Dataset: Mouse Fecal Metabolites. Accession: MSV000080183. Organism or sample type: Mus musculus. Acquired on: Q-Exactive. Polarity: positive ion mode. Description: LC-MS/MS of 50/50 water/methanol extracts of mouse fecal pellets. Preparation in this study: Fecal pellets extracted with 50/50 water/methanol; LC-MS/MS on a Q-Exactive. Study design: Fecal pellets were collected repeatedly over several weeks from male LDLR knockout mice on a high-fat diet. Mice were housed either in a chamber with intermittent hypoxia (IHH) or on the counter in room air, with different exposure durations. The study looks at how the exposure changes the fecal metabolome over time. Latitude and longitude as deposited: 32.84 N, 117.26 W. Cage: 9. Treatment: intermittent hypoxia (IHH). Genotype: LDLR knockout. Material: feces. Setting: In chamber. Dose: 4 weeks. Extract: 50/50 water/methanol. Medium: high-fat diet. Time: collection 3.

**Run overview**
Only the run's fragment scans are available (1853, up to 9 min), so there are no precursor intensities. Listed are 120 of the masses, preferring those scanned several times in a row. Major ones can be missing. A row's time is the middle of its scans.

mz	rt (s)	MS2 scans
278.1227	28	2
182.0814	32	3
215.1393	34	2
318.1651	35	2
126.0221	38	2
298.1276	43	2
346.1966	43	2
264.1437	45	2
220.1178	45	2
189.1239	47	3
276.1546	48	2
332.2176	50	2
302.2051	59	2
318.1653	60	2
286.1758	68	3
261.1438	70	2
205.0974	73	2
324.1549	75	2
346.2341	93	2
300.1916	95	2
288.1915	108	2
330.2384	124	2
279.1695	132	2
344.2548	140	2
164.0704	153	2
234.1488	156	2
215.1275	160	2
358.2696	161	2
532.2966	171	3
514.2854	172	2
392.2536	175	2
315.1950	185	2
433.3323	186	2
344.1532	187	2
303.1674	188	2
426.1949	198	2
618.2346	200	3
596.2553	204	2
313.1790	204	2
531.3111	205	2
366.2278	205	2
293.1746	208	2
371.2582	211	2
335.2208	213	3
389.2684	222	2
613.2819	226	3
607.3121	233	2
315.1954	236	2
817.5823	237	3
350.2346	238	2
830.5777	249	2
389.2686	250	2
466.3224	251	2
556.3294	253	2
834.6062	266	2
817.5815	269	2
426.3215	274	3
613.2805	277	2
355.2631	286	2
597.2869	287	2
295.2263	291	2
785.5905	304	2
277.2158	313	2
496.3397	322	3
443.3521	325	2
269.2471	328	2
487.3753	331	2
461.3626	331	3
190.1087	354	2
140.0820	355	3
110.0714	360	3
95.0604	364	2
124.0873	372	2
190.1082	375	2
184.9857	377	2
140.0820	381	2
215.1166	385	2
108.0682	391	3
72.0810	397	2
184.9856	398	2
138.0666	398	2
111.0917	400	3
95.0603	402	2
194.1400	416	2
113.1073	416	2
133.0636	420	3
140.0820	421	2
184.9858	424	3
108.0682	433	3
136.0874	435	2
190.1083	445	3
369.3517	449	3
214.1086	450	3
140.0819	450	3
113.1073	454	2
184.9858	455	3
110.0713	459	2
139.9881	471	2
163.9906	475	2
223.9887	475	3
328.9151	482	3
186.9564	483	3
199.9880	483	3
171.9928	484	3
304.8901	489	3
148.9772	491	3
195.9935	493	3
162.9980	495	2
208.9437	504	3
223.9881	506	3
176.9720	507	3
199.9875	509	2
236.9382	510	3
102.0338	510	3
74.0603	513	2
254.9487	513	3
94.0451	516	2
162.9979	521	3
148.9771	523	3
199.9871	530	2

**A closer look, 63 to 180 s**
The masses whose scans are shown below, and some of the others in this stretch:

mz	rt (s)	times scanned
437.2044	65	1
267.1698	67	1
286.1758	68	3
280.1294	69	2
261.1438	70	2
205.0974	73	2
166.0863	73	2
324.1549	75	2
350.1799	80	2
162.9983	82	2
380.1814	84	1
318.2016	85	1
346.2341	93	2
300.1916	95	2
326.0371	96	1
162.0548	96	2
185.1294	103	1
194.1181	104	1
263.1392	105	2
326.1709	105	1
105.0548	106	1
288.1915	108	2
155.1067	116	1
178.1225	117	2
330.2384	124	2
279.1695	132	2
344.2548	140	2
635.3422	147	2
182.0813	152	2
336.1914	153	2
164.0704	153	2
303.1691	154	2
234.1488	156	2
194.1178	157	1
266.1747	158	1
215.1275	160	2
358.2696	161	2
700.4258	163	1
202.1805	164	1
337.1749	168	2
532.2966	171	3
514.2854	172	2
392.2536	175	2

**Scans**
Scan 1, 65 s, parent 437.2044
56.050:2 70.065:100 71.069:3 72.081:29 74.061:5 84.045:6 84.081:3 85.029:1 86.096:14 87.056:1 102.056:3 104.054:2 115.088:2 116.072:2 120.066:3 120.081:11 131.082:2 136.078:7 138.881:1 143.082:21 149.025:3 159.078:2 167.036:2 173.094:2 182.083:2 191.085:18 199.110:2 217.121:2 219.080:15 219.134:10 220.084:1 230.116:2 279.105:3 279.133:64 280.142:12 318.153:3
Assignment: Ion C20H29N4O7+, likely [M+H]+ of C20H28N4O7; structure open. Likely class: Polypeptides.
Chance of each structure for C20H28N4O7 [M+H]+: CC(NC(=O)C(N)CO)C(=O)N1CCCC1C(=O)NC(Cc1ccc(O)cc1)C(=O)O (in silico), p=12%; CC(N)C(=O)NC(CO)C(=O)N1CCCC1C(=O)NC(Cc1ccc(O)cc1)C(=O)O (in silico), p=4%; not listed, p=84%

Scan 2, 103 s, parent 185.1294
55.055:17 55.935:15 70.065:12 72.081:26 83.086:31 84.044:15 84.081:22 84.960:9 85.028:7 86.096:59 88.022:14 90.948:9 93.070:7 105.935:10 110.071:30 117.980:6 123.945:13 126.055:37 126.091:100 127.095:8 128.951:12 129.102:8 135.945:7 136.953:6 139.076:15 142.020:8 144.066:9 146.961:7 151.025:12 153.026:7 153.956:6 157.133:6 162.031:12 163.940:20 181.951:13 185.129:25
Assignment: The ion is C9H17N2O2+.

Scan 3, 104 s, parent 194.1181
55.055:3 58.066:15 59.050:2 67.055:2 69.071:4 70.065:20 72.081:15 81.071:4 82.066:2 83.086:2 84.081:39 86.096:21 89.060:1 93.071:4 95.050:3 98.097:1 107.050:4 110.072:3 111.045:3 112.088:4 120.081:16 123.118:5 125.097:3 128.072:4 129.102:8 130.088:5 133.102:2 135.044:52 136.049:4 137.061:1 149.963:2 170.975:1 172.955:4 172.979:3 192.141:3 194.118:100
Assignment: The ion is C11H16NO2+.

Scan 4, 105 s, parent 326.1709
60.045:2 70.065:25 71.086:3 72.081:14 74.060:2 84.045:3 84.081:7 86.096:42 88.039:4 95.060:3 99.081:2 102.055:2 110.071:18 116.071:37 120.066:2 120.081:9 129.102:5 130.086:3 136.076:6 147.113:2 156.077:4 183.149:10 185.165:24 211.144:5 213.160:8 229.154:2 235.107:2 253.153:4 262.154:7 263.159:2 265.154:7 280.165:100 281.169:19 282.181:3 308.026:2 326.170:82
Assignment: Ion C15H24N3O5+, likely [M+H]+ of C15H23N3O5; structure open.

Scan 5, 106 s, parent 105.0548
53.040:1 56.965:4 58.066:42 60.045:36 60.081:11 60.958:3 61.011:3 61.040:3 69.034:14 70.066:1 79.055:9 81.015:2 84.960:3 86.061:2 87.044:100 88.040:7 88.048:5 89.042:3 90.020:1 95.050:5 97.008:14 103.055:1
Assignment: Ion C4H9O3+, likely [M+H]+ of C4H8O3; structure open.
Chance of each structure for C4H8O3 [M+H]+: 4-Hydroxybutyric acid, O=C(O)CCCO, p=38%; 3-hydroxybutyric acid, CC(O)CC(=O)O, p=13%; not listed, p=49%

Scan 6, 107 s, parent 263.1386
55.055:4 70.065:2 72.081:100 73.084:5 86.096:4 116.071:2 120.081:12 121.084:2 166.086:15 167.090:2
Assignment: The ion is C14H19N2O3+.
Chance of each structure for C14H18N2O3 [M+H]+: Prolylyphenylalanine, O=C(O)C(Cc1ccccc1)NC(=O)C1CCCN1, p=22%; not listed, p=78%

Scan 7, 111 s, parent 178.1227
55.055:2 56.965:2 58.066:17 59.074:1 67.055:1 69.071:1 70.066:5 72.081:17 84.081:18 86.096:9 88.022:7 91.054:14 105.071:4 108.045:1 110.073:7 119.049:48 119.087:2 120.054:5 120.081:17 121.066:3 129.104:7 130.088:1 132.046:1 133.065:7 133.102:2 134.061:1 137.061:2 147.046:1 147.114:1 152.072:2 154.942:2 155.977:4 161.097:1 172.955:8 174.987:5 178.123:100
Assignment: The ion is C11H16NO+.
Chance of each structure for C11H16NO [M]+: trimethyl(phenacyl)azanium, C[N+](C)(C)CC(=O)c1ccccc1, p=39%; not listed, p=61%

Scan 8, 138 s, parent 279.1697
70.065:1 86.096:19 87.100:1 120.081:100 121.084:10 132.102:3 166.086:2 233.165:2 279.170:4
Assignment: C15H22N2O3, seen as [M+H]+. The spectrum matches H-Phe-Leu-OH, CC(C)CC(NC(=O)C(N)Cc1ccccc1)C(=O)O (MSI level 2). Could also be Phenylalanylisoleucine (CCC(C)C(NC(=O)C(N)Cc1ccccc1)C(=O)O).

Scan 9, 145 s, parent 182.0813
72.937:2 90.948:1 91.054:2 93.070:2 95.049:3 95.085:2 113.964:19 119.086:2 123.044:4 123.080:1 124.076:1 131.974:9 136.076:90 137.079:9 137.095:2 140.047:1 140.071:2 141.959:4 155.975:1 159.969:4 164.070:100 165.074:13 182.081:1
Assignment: The ion is C9H12NO3+.

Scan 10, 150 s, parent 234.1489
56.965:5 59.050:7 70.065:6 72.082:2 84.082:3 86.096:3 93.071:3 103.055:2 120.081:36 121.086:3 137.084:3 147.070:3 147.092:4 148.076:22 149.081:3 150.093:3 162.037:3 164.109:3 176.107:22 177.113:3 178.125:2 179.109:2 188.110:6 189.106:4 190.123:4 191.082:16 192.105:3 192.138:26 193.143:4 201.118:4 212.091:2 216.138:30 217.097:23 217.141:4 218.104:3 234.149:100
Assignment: The ion is C14H20NO2+.

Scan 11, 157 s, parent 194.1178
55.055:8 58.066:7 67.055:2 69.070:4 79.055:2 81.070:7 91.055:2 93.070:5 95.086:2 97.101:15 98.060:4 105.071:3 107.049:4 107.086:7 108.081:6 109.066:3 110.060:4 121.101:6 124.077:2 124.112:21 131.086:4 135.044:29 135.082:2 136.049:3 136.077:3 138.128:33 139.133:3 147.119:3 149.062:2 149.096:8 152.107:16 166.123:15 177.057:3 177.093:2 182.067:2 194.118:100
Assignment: The ion is C11H16NO2+.

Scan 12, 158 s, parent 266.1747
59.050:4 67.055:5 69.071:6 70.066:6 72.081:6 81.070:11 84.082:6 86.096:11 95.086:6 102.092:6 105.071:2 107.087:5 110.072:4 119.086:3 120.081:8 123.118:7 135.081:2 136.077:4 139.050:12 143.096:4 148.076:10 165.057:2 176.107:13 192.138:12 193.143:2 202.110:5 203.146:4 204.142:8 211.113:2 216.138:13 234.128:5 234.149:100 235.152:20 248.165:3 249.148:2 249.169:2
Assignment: The ion is C15H24NO3+.

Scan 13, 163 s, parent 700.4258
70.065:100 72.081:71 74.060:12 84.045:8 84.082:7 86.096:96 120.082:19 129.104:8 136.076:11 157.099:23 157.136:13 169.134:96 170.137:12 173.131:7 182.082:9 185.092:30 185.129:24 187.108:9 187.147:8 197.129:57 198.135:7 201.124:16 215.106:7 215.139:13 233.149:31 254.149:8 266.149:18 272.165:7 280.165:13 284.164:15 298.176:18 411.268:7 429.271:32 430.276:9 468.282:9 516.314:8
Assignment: Ion C32H58N7O10+, likely [M+H]+ of C32H57N7O10; structure open.

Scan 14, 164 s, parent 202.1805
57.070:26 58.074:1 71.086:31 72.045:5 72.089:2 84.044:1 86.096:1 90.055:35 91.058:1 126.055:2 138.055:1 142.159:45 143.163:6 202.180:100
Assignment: Ion C11H24NO2+, likely [M+H]+ of C11H23NO2; structure open.

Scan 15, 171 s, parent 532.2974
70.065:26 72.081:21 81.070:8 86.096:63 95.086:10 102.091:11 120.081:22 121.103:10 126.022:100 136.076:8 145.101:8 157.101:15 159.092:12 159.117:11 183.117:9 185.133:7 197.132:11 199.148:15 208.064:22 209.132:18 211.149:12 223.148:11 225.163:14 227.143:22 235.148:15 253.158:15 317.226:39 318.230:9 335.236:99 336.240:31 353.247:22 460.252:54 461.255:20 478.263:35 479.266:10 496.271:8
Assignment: Ion C26H46NO8S+, likely [M+H]+ of C26H45NO8S; structure open.
Chance of each structure for C26H45NO8S [M+H]+: CC(CCC(=O)NCCS(=O)(=O)O)C1CCC2(O)C3C(O)CC4CC(O)CC(O)C4(C)C3CCC12C, p=4%; CC(CCC(=O)NCCS(=O)(=O)O)C1CCC2C3C(O)C(O)C4CC(O)CCC4(C)C3CC(O)C12C (in silico), p=3%; CC(CCC(=O)NCCS(=O)(=O)O)C1C(O)CC2C3C(O)C(O)C4CC(O)CCC4(C)C3CCC21C (in silico), p=3%; not listed, p=90%

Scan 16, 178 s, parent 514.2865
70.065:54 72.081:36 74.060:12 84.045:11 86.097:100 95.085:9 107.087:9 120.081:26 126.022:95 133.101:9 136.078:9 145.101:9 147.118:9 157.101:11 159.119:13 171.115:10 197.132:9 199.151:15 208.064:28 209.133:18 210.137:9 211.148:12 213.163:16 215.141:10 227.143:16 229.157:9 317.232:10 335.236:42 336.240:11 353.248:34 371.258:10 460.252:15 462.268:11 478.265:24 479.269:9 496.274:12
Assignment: Elutes with scan 15, and the two masses fit one molecule, C26H45NO8S, as [M+H]+ there and [M+H-H2O]+ here. The ion is then C26H44NO7S+.
Chance of each structure for C26H43NO7S [M+H]+: 7-oxo-taurodeoxycholate, CC(CCC(=O)NCCS(=O)(=O)O)C1CCC2C3C(=O)CC4CC(O)CCC4(C)C3CC(O)C12C, p=18%; CC(CCC(=O)NCCS(=O)(=O)O)C1CCC2C3C(=O)C(O)C4CC(O)CCC4(C)C3CCC12C (in silico), p=4%; CC(CCC(=O)NCCS(=O)(=O)O)C1CC(O)C2=C3CCC4CC(O)CCC4(C)C3CC(O)C21C (in silico), p=3%; not listed, p=75%

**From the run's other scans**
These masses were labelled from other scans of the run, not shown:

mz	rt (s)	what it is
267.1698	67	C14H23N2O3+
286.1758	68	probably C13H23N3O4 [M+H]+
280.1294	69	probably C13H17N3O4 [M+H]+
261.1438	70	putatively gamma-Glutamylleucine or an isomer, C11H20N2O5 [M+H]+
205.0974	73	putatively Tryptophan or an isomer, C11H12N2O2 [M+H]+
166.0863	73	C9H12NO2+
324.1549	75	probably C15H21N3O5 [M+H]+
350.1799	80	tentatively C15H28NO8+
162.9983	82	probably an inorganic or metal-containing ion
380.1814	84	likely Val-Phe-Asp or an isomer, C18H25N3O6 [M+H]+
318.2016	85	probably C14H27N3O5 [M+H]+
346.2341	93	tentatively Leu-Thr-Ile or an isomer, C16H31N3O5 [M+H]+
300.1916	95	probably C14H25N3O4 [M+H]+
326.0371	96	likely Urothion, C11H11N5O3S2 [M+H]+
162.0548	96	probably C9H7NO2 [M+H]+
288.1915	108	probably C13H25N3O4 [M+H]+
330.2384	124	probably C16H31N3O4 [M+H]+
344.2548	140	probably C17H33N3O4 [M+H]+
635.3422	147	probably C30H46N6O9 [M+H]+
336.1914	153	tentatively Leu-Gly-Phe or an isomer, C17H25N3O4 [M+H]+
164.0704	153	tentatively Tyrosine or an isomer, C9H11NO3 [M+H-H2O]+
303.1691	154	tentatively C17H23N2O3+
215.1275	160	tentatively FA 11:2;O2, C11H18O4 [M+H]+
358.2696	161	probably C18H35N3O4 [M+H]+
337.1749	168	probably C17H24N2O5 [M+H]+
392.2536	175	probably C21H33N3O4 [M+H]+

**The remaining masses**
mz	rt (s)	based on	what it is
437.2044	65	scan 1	probably C20H28N4O7 [M+H]+
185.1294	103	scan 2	C9H17N2O2+
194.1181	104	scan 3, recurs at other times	C11H16NO2+ (perhaps background, or a peak's tail)
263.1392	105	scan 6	C14H19N2O3+
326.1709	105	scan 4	probably C15H23N3O5 [M+H]+
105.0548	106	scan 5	probably C4H8O3 [M+H]+
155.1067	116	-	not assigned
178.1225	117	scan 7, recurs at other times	C11H16NO+ (perhaps background, or a peak's tail)
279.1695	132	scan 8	putatively H-Phe-Leu-OH or an isomer, C15H22N2O3 [M+H]+
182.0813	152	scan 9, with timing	probably [M+H]+ of the molecule that gives 164.0704 (tentatively Tyrosine or an isomer)
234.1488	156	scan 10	C14H20NO2+
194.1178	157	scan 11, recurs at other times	C11H16NO2+ (perhaps background, or a peak's tail)
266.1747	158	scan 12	C15H24NO3+
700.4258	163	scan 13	probably C32H57N7O10 [M+H]+
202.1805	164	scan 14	probably C11H23NO2 [M+H]+
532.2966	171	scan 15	probably C26H45NO8S [M+H]+
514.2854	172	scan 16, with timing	probably [M+H-H2O]+ of the molecule that gives 532.2966 (C26H45NO8S)

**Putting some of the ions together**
- At 153 s, 2 masses probably come from one molecule, tentatively Tyrosine or an isomer (C9H11NO3): 164.0704 [M+H-H2O]+ and 182.0813 [M+H]+.
- At 171 s, 2 masses probably come from one molecule, C26H45NO8S: 532.2966 [M+H]+ and 514.2854 [M+H-H2O]+.